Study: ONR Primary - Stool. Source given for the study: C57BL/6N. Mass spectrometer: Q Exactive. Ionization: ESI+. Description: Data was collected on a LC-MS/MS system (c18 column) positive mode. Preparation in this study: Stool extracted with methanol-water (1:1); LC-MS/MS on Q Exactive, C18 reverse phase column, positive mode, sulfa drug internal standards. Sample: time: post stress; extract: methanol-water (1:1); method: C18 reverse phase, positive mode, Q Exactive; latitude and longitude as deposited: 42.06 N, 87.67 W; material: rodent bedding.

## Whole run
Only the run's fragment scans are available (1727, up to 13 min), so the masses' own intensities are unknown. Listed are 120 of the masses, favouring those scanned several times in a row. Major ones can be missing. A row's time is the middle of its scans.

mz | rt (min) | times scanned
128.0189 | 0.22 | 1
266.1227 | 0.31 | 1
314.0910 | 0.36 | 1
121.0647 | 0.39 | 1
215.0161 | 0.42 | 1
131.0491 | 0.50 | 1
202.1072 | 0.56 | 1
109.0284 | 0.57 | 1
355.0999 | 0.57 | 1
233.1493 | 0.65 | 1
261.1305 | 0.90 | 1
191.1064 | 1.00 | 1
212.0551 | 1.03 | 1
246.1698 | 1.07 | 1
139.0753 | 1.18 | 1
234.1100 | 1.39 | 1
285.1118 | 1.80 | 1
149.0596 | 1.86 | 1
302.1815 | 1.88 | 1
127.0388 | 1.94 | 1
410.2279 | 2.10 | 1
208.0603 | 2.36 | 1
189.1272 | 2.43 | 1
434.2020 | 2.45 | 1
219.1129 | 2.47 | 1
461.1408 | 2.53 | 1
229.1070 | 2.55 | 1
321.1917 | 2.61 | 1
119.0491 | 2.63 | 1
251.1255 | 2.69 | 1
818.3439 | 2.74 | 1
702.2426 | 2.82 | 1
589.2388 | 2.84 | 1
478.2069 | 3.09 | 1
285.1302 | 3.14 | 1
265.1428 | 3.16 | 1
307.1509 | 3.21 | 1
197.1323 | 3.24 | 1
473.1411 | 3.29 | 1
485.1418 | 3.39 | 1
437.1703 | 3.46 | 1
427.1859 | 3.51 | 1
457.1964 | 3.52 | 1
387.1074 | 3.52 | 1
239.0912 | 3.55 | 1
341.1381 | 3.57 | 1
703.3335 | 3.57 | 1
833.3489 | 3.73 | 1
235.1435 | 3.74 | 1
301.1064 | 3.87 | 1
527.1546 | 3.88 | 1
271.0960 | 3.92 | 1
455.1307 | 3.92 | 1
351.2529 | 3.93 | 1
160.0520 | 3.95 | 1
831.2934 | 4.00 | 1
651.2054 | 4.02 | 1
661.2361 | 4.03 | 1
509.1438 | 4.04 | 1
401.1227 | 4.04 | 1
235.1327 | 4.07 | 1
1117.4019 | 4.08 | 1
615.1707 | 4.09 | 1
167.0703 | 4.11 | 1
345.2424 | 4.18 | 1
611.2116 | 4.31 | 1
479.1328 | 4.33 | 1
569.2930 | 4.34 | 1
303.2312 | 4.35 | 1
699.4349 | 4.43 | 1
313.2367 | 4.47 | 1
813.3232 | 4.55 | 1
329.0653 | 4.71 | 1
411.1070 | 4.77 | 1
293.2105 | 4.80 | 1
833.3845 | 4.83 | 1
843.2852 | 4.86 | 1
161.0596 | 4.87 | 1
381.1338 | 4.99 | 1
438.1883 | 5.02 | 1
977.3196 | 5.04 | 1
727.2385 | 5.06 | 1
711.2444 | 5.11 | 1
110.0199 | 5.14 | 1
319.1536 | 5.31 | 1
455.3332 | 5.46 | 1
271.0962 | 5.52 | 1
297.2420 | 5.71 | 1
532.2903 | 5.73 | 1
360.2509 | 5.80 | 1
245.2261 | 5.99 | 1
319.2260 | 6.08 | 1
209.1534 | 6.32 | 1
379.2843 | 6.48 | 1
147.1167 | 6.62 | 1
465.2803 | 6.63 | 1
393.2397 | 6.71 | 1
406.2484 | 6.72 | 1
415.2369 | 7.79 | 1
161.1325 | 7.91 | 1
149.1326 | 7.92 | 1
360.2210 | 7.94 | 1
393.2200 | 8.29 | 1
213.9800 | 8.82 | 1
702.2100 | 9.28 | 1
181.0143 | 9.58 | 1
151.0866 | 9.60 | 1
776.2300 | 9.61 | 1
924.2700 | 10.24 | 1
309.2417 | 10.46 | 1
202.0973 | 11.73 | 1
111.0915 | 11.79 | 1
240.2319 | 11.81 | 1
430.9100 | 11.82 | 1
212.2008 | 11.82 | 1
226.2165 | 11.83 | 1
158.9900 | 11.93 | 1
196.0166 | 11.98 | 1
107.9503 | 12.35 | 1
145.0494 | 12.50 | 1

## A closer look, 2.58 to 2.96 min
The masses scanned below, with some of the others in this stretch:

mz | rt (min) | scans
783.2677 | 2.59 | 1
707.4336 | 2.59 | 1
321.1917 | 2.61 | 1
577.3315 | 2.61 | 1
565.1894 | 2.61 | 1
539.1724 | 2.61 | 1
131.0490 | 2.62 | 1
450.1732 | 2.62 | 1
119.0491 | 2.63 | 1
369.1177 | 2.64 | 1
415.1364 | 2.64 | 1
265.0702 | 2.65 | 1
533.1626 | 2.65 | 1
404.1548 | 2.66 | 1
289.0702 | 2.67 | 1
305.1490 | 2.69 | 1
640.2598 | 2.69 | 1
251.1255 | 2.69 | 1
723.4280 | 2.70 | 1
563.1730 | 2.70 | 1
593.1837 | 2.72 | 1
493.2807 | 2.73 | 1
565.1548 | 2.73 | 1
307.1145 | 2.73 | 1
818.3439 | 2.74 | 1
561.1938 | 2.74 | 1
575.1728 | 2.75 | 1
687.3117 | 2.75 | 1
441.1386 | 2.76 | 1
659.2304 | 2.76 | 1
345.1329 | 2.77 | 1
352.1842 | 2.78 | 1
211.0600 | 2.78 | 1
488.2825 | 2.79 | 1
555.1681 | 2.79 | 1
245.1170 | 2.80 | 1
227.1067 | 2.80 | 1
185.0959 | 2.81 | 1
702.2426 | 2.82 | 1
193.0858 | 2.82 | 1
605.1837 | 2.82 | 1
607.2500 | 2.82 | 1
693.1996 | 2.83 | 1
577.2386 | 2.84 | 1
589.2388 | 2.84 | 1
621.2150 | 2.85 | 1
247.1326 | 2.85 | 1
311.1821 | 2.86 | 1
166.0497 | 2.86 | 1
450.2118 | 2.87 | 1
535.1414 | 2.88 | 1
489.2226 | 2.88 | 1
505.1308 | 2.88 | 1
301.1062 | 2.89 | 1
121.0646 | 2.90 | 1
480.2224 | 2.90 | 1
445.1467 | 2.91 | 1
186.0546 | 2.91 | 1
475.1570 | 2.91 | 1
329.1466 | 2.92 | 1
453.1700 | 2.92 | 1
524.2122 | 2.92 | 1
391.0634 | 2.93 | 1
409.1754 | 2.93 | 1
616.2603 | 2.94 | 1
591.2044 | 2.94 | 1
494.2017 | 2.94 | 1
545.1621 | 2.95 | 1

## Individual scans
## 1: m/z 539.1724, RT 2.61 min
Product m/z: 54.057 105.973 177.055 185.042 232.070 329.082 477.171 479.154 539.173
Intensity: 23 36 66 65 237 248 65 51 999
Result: The ion is C23H32NaO13+. Estimated probability 1.00. Likely class: Saccharolipids.
Peak formulas, by exact mass: 177.055: C10H9O3+ | 185.042: C6H10NaO5+ | 232.070: C11H13NaO4+• | 477.171: C22H30NaO10+ (CH2O3 lost) | 479.154: C23H27O11+ | 539.173: C23H32NaO13+ precursor

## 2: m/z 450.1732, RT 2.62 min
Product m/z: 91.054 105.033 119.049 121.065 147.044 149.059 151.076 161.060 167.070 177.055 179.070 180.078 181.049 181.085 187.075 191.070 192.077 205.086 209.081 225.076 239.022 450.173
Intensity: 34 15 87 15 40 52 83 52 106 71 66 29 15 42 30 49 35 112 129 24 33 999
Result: Small ions: 151.076 C9H11O2+, 121.065 C8H9O+, 91.054 C7H7+. Possible markers: 91.054 (benzyl or tropylium). Formula candidates: C20H29NNaO9+, score 0.15.

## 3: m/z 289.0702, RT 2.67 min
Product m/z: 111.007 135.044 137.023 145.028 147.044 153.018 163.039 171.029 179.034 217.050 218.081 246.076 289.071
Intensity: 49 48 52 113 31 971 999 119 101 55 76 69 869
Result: [M+H]+ of C15H12O6; probably Eriodictyol, O=C1CC(c2ccc(O)c(O)c2)Oc2cc(O)cc(O)c21 or a near isomer. Estimated probability 0.88.
Peak formulas, by exact mass: 111.007: C5H3O3+ | 135.044: C8H7O2+ | 137.023: C7H5O3+ | 145.028: C9H5O2+ | 153.018: C7H5O4+ | 163.039: C9H7O3+ | 171.029: C7H7O5+ | 179.034: C9H7O4+ | 217.050: C12H9O4+ (C3H4O2 lost) | 289.071: C15H13O6+ precursor
Candidates for C15H12O6 [M+H]+, with the chance of each: Eriodictyol, O=C1CC(c2ccc(O)c(O)c2)Oc2cc(O)cc(O)c21 (0.31) | 2',3,4,4',6'-pentahydroxychalcone, O=C(C=Cc1ccc(O)c(O)c1)c1c(O)cc(O)cc1O (0.22) | not listed (0.47)

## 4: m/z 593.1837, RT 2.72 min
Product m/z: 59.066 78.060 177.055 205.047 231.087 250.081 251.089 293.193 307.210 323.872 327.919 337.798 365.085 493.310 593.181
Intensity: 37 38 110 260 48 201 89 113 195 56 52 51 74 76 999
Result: Best ion formula, uncertain: C26H34NaO14+. Estimated probability 0.81.
Peak formulas, by exact mass: 177.055: C10H9O3+ | 205.047: C9H10NaO4+ | 231.087: C10H15O6+ | 250.081: C11H15NaO5+• | 251.089: C11H16NaO5+ | 365.085: C15H18NaO9+ | 593.181: C26H34NaO14+ precursor

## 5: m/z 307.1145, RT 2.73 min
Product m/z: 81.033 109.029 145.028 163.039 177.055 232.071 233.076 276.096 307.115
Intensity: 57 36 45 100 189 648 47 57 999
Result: Tentatively COc1cc(C=CCO)cc(OC)c1OC(CO)CO (C14H20O6, [M+Na]+). Estimated probability 0.57. Likely class: Cinnamyl alcohols.
Peak formulas, by exact mass: 81.033: C5H5O+ | 109.029: C6H5O2+ | 145.028: C9H5O2+ | 163.039: C9H7O3+ | 177.055: C10H9O3+ | 232.071: C11H13NaO4+• | 307.115: C14H20NaO6+ precursor
Candidates for C14H20O6 [M+Na]+, with the chance of each: COc1cc(C=CCO)cc(OC)c1OC(CO)CO (0.57) | not listed (0.43)

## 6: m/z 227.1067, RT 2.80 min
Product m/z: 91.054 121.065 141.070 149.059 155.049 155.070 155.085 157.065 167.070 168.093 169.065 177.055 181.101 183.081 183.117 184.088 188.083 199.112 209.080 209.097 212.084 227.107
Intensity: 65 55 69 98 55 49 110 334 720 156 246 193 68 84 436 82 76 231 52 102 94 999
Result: Best ion formula, uncertain: C15H15O2+. Estimated probability 0.80.
Peak formulas, by exact mass: 91.054: C7H7+ | 121.065: C8H9O+ | 141.070: C11H9+ (C4H6O2 lost) | 149.059: C9H9O2+ (C6H6 lost) | 155.049: C11H7O+ (C4H8O lost) | 155.085: C12H11+ (C3H4O2 lost) | 157.065: C11H9O+ (C4H6O lost) | 168.093: C13H12+• | 169.065: C12H9O+ (C3H6O lost) | 181.101: C14H13+ (CH2O2 lost) | 183.081: C13H11O+ (C2H4O lost) | 183.117: C14H15+ (CO2 lost) | 184.088: C13H12O+• | 188.083: C12H12O2+• | 199.112: C14H15O+ (CO lost) | 209.097: C15H13O+ (H2O lost) | 212.084: C14H12O2+• | 227.107: C15H15O2+ precursor
Candidates, with the chance of each: C=C1C(=O)OC2C1CCC1(C)C=CC(=O)C(=C)C21 as [M+H-H2O]+ (0.15) | C=C1C(=O)OC2C1CCC1(C)C(=O)C=CC(C)(O)C21 as [M+H-2H2O]+ (0.04) | not listed (0.81)

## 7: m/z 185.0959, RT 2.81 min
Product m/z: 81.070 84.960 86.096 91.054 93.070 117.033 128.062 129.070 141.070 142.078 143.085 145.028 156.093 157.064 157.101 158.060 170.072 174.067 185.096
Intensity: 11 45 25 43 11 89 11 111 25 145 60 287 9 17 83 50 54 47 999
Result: C13H13O+; most likely C13H12O as [M+H]+. No structure assigned. Estimated probability 0.78.
Peak formulas, by exact mass: 91.054: C7H7+ (C6H6O lost) | 117.033: C8H5O+ (C5H8 lost) | 129.070: C10H9+ (C3H4O lost) | 141.070: C11H9+ (C2H4O lost) | 142.078: C11H10+• | 143.085: C11H11+ (C2H2O lost) | 157.064: C11H9O+ (C2H4 lost) | 157.101: C12H13+ (CO lost) | 170.072: C12H10O+• | 185.096: C13H13O+ precursor

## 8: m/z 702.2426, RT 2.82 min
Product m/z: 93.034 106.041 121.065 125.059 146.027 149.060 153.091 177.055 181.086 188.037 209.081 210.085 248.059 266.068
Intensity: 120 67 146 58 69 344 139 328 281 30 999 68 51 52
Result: Small ions: 153.091 C9H13O2+, 125.059 C7H9O2+, 121.065 C8H9O+, 93.034 C6H5O+.

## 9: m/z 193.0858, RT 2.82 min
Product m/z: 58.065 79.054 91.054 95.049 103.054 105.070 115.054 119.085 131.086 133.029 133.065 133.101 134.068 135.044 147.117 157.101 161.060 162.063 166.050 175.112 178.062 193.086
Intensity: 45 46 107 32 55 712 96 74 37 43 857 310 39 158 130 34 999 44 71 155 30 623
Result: The ion is C11H13O3+. Estimated probability 1.00.
Peak formulas, by exact mass: 79.054: C6H7+ | 91.054: C7H7+ | 103.054: C8H7+ (C3H6O3 lost) | 105.070: C8H9+ (C3H4O3 lost) | 115.054: C9H7+ (C2H6O3 lost) | 119.085: C9H11+ (C2H2O3 lost) | 133.029: C8H5O2+ (C3H8O lost) | 133.065: C9H9O+ (C2H4O2 lost) | 135.044: C8H7O2+ (C3H6O lost) | 161.060: C10H9O2+ (CH4O lost) | 193.086: C11H13O3+ precursor

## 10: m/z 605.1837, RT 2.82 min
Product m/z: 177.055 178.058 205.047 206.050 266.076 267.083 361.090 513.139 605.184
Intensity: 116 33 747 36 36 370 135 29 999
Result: C27H34NaO14+; most likely C27H34O14 as [M+Na]+. No structure assigned. Estimated probability 0.99.
Peak formulas, by exact mass: 177.055: C10H9O3+ | 205.047: C9H10NaO4+ | 267.083: C11H16NaO6+ | 361.090: C16H18NaO8+ | 605.184: C27H34NaO14+ precursor

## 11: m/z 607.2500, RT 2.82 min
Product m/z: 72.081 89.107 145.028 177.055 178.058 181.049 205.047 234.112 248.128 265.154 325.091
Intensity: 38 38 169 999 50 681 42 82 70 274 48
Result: The ion is C29H39N2O12+. Estimated probability 0.90.
Peak formulas, by exact mass: 145.028: C9H5O2+ | 177.055: C10H9O3+ | 181.049: C9H9O4+ | 234.112: C13H16NO3+ | 248.128: C14H18NO3+ | 265.154: C14H21N2O3+ | 325.091: C15H17O8+

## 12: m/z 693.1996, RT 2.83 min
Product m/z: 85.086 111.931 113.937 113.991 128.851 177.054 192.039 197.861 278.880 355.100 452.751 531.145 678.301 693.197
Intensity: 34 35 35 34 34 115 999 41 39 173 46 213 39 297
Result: C30H38NaO17+; most likely C30H38O17 as [M+Na]+. No structure assigned. Estimated probability 0.96. Likely class: Organooxygen compounds.
Peak formulas, by exact mass: 177.054: C10H9O3+ | 192.039: C8H9NaO4+• | 355.100: C14H20NaO9+ | 531.145: C24H28NaO12+ | 693.197: C30H38NaO17+ precursor
Candidates for C30H38O17 [M+Na]+, with the chance of each: COc1cc(C=CC(=O)OCC2OC(Oc3cc(OC)c(OC4OC(CO)C(O)C(O)C4O)c(OC)c3)C(O)C(O)C2O)ccc1O (in silico) (0.13) | not listed (0.87)

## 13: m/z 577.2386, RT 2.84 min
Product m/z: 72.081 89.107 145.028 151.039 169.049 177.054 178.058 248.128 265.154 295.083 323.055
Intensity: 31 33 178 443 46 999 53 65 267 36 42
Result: C28H37N2O11+; most likely C28H36N2O11 as [M+H]+. No structure assigned. Estimated probability 0.98.
Peak formulas, by exact mass: 145.028: C9H5O2+ | 151.039: C8H7O3+ | 169.049: C8H9O4+ | 177.054: C10H9O3+ | 248.128: C14H18NO3+ | 265.154: C14H21N2O3+

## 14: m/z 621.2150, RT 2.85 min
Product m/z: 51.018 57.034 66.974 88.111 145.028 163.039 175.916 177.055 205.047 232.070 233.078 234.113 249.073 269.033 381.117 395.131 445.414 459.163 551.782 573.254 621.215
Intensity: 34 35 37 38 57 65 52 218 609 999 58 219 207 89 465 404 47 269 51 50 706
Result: C28H38NaO14+; most likely C28H38O14 as [M+Na]+. No structure assigned. Estimated probability 0.94.
Peak formulas, by exact mass: 145.028: C9H5O2+ | 163.039: C9H7O3+ | 177.055: C10H9O3+ | 205.047: C9H10NaO4+ | 232.070: C11H13NaO4+• | 233.078: C11H14NaO4+ | 249.073: C11H14NaO5+ | 381.117: C18H21O9+ | 395.131: C17H24NaO9+ | 459.163: C22H28NaO9+ | 621.215: C28H38NaO14+ precursor
Candidates for C28H38O14 [M+Na]+, with the chance of each: COc1cc(C=CCO)cc(OC)c1OC(CO)C(O)c1cc(OC)c(OC2OC(CO)C(O)C(O)C2O)c(OC)c1 (0.44) | COc1cc(C(O)C(COC2OC(CO)C(O)C(O)C2O)Oc2c(OC)cc(CC=CO)cc2OC)cc(OC)c1O (0.04) | COc1cc(OC(CO)C(O)c2cc(OC)c(OC3OC(CO)C(O)C(O)C3O)c(OC)c2)c(OC)cc1C=CCO (0.04) | not listed (0.48)

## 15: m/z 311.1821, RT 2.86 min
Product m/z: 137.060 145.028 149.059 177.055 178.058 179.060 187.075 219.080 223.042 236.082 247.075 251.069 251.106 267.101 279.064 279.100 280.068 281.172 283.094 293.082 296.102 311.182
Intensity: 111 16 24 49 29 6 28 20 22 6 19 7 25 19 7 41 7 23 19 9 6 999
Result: Best ion formula, uncertain: C15H28NaO5+. A better scan would help confirm this.

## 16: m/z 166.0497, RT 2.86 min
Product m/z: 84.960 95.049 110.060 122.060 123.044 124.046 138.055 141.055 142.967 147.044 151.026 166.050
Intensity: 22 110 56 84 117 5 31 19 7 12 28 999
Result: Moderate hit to Coixol, COc1ccc2[nH]c(=O)oc2c1; C8H7NO3 as [M+H]+. The formula is firmer than the structure.
Peak formulas, by exact mass: 95.049: C6H7O+ (C2HNO2 lost) | 110.060: C6H8NO+ (C2O2 lost) | 122.060: C7H8NO+ (CO2 lost) | 123.044: C7H7O2+ (HNCO lost) | 138.055: C7H8NO2+ (CO lost) | 151.026: C7H5NO3+• | 166.050: C8H8NO3+ precursor

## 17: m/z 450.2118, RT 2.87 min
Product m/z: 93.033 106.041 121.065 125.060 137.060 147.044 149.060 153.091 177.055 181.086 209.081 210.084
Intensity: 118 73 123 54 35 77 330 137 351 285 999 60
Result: C23H32NO8+; most likely C23H28O8 as [M+NH4]+. No structure assigned. Estimated probability 0.97.
Peak formulas, by exact mass: 93.033: C6H5O+ | 121.065: C8H9O+ | 125.060: C7H9O2+ | 147.044: C9H7O2+ | 149.060: C9H9O2+ | 153.091: C9H13O2+ | 177.055: C10H9O3+ | 181.086: C10H13O3+ | 209.081: C11H13O4+

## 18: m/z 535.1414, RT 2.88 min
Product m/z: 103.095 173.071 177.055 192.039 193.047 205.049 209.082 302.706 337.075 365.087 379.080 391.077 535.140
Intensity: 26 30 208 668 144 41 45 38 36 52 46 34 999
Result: C23H28NaO13+; most likely C23H28O13 as [M+Na]+. No structure assigned. Estimated probability 0.97. Likely class: Tannins.
Peak formulas, by exact mass: 177.055: C10H9O3+ | 192.039: C8H9NaO4+• | 193.047: C8H10NaO4+ | 205.049: C11H9O4+ | 209.082: C11H13O4+ | 365.087: C17H17O9+ | 379.080: C21H15O7+ | 535.140: C23H28NaO13+ precursor
Candidates for C23H28O13 [M+Na]+, with the chance of each: COc1cc(C(=O)OCC2OC(Oc3c(OC)cc(O)cc3OC)C(O)C(O)C2O)cc(OC)c1O (0.16) | COc1cc(OC2OC(COC(=O)c3cc(OC)c(O)c(OC)c3)C(O)C(O)C2O)cc(OC)c1O (in silico) (0.07) | COc1cc(C(=O)OCC2OC(Oc3cc(O)c(OC)c(OC)c3)C(O)C(O)C2O)cc(OC)c1O (0.04) | not listed (0.73)

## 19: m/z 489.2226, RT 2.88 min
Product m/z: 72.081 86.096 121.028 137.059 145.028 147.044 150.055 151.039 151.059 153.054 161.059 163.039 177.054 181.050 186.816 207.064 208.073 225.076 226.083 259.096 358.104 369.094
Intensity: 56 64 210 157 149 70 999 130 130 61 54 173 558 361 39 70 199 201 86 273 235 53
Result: C25H33N2O8+; most likely C25H32N2O8 as [M+H]+. No structure assigned. A better scan would help confirm this. Estimated probability 0.82.
Peak formulas, by exact mass: 72.081: C4H10N+ | 86.096: C5H12N+ | 121.028: C7H5O2+ | 137.059: C8H9O2+ | 145.028: C9H5O2+ | 147.044: C9H7O2+ | 150.055: C8H8NO2+ | 151.039: C8H7O3+ | 153.054: C8H9O3+ | 161.059: C10H9O2+ | 163.039: C9H7O3+ | 177.054: C10H9O3+ | 181.050: C9H9O4+ | 207.064: C11H11O4+ | 208.073: C11H12O4+• | 225.076: C11H13O5+ | 259.096: C15H15O4+ | 358.104: C19H18O7+•
Candidates for C25H32N2O8 [M+H]+, with the chance of each: COc1cc(C=CC(=O)NCCCCN)ccc1OC(CO)C(=O)c1cc(OC)c(O)c(OC)c1 (in silico) (0.14) | not listed (0.86)

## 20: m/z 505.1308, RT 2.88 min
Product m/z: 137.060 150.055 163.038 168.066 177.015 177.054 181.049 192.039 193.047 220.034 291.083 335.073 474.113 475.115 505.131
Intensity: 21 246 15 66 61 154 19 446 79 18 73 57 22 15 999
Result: [M+Na]+ of C22H26O12; a weak lead is COc1cc(C(=O)OCC2OC(Oc3cc(OC)c(O)c(OC)c3)C(O)C(O)C2O)ccc1O or something close to it. Estimated probability 0.52.
Peak formulas, by exact mass: 137.060: C8H9O2+ | 177.015: C7H6NaO4+ | 177.054: C10H9O3+ | 181.049: C9H9O4+ | 192.039: C8H9NaO4+• | 193.047: C8H10NaO4+ | 335.073: C14H16NaO8+ | 505.131: C22H26NaO12+ precursor

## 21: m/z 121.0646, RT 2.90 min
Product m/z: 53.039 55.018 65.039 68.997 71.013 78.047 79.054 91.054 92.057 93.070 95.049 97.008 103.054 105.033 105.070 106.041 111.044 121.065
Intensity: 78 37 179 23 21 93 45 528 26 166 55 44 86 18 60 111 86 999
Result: The ion is C8H9O+. Estimated probability 1.00. Likely class: Benzene and substituted derivatives.
Peak formulas, by exact mass: 53.039: C4H5+ (C4H4O lost) | 55.018: C3H3O+ (C5H6 lost) | 65.039: C5H5+ (C3H4O lost) | 78.047: C6H6+• | 79.054: C6H7+ (C2H2O lost) | 91.054: C7H7+ (CH2O lost) | 93.070: C7H9+ (CO lost) | 95.049: C6H7O+ (C2H2 lost) | 103.054: C8H7+ (H2O lost) | 106.041: C7H6O+• | 121.065: C8H9O+ precursor

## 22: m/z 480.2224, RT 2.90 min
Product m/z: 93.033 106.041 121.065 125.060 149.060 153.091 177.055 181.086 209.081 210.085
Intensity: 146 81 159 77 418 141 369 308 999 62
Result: C24H34NO9+; most likely C24H30O9 as [M+NH4]+. No structure assigned. Estimated probability 0.97.
Peak formulas, by exact mass: 93.033: C6H5O+ | 121.065: C8H9O+ | 125.060: C7H9O2+ | 149.060: C9H9O2+ | 153.091: C9H13O2+ | 177.055: C10H9O3+ | 181.086: C10H13O3+ | 209.081: C11H13O4+

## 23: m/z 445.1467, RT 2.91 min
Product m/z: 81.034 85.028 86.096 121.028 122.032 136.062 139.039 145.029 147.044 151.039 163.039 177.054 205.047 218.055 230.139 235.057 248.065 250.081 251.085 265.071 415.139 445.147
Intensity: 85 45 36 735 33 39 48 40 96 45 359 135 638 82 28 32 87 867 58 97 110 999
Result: C21H26NaO9+; most likely C21H26O9 as [M+Na]+. No structure assigned. Estimated probability 0.94.
Peak formulas, by exact mass: 81.034: C5H5O+ | 85.028: C4H5O2+ | 121.028: C7H5O2+ | 139.039: C7H7O3+ | 145.029: C9H5O2+ | 147.044: C9H7O2+ | 151.039: C8H7O3+ | 163.039: C9H7O3+ | 177.054: C10H9O3+ | 205.047: C9H10NaO4+ | 248.065: C11H13NaO5+• | 250.081: C11H15NaO5+• | 265.071: C13H13O6+ | 445.147: C21H26NaO9+ precursor

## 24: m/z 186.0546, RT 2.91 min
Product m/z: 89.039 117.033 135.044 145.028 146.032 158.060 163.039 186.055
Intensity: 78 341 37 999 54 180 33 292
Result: The ion is C11H8NO2+. Estimated probability 1.00.
Peak formulas, by exact mass: 89.039: C7H5+ (C4H3NO2 lost) | 117.033: C8H5O+ (C3H3NO lost) | 145.028: C9H5O2+ (C2H3N lost) | 158.060: C10H8NO+ (CO lost) | 186.055: C11H8NO2+ precursor

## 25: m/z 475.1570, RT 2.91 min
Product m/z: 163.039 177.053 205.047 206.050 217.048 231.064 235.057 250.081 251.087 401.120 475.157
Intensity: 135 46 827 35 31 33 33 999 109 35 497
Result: C22H28NaO10+; most likely C22H28O10 as [M+Na]+. No structure assigned. Estimated probability 0.93.
Peak formulas, by exact mass: 163.039: C9H7O3+ | 177.053: C8H10NaO3+ | 205.047: C9H10NaO4+ | 250.081: C11H15NaO5+• | 475.157: C22H28NaO10+ precursor

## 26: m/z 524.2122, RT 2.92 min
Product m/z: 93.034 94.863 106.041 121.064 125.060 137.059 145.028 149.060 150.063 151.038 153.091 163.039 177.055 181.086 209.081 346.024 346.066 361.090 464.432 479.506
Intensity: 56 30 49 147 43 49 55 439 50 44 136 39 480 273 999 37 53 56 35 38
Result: C25H34NO11+; most likely C25H30O11 as [M+NH4]+. No structure assigned. Estimated probability 0.89.
Peak formulas, by exact mass: 93.034: C6H5O+ | 121.064: C8H9O+ | 125.060: C7H9O2+ | 137.059: C8H9O2+ | 145.028: C9H5O2+ | 149.060: C9H9O2+ | 151.038: C8H7O3+ | 153.091: C9H13O2+ | 177.055: C10H9O3+ | 181.086: C10H13O3+ | 209.081: C11H13O4+

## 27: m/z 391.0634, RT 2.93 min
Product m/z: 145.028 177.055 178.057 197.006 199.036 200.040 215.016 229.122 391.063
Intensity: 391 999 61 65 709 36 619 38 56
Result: C16H16NaO10+; most likely C16H16O10 as [M+Na]+. No structure assigned. Estimated probability 0.99.
Peak formulas, by exact mass: 145.028: C9H5O2+ | 177.055: C10H9O3+ | 197.006: C6H6NaO6+ | 199.036: C10H8NaO3+ | 215.016: C6H8NaO7+ | 391.063: C16H16NaO10+ precursor
Candidates for C16H16O10 [M+Na]+, with the chance of each: COc1cc(C=CC(=O)OC(=O)CC(O)(CC(=O)O)C(=O)O)ccc1O (0.21) | COc1cc(C=CC(=O)OC(C(=O)O)C(CC(=O)O)C(=O)O)ccc1O (in silico) (0.09) | not listed (0.70)

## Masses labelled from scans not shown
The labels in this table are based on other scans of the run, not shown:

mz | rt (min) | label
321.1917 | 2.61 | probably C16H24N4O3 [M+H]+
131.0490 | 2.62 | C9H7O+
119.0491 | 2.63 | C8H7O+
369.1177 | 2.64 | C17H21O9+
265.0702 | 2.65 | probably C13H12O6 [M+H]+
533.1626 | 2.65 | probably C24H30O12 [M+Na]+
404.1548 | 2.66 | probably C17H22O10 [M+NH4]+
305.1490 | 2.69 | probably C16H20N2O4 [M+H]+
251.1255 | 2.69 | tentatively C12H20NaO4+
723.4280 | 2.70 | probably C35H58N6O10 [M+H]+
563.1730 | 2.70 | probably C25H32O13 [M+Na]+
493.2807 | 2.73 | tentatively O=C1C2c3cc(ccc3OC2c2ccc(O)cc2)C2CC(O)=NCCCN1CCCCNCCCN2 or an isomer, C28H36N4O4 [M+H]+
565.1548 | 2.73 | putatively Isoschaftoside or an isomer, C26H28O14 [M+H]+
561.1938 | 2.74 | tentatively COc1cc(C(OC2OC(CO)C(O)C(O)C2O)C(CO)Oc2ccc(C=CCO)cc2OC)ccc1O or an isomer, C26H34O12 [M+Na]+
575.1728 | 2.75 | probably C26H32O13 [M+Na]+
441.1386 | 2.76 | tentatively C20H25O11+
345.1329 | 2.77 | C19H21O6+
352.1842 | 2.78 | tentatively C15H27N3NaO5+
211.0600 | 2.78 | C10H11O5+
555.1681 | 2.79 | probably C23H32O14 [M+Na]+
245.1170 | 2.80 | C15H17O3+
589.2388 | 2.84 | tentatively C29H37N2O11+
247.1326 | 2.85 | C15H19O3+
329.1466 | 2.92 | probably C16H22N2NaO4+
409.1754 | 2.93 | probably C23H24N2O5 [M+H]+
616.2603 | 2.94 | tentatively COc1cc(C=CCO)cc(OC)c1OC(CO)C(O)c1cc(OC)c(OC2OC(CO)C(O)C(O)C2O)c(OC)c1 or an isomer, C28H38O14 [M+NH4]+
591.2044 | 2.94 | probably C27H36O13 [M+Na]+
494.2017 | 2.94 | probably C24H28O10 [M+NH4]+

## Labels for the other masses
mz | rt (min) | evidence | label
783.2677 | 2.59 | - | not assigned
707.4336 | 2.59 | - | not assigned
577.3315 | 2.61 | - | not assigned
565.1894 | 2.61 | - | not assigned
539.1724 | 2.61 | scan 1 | C23H32NaO13+
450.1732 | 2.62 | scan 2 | not assigned
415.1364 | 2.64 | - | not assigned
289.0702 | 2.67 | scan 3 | likely Eriodictyol or an isomer, C15H12O6 [M+H]+
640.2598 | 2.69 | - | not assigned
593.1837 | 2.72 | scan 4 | tentatively C26H34NaO14+
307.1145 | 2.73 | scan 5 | tentatively COc1cc(C=CCO)cc(OC)c1OC(CO)CO, C14H20O6 [M+Na]+
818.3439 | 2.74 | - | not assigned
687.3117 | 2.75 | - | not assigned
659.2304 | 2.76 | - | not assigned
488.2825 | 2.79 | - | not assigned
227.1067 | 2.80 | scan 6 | tentatively C15H15O2+
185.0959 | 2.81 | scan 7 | probably C13H12O [M+H]+
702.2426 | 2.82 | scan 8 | not assigned
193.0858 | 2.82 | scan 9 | C11H13O3+
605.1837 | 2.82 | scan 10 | probably C27H34O14 [M+Na]+
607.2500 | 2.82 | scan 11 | C29H39N2O12+
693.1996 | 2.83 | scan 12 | probably C30H38O17 [M+Na]+
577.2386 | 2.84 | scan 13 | probably C28H36N2O11 [M+H]+
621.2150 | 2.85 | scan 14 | probably C28H38O14 [M+Na]+
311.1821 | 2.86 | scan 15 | tentatively C15H28NaO5+
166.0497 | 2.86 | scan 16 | tentatively Coixol or an isomer, C8H7NO3 [M+H]+
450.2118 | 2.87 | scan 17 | probably C23H28O8 [M+NH4]+
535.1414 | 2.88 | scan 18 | probably C23H28O13 [M+Na]+
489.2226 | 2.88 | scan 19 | probably C25H32N2O8 [M+H]+
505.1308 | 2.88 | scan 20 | tentatively COc1cc(C(=O)OCC2OC(Oc3cc(OC)c(O)c(OC)c3)C(O)C(O)C2O)ccc1O or an isomer, C22H26O12 [M+Na]+
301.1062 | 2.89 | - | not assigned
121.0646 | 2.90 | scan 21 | C8H9O+
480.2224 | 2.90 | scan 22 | probably C24H30O9 [M+NH4]+
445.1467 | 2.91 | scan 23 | probably C21H26O9 [M+Na]+
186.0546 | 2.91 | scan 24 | C11H8NO2+
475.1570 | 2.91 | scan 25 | probably C22H28O10 [M+Na]+
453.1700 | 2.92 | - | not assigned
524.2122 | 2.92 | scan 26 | probably C25H30O11 [M+NH4]+
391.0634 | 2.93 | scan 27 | probably C16H16O10 [M+Na]+
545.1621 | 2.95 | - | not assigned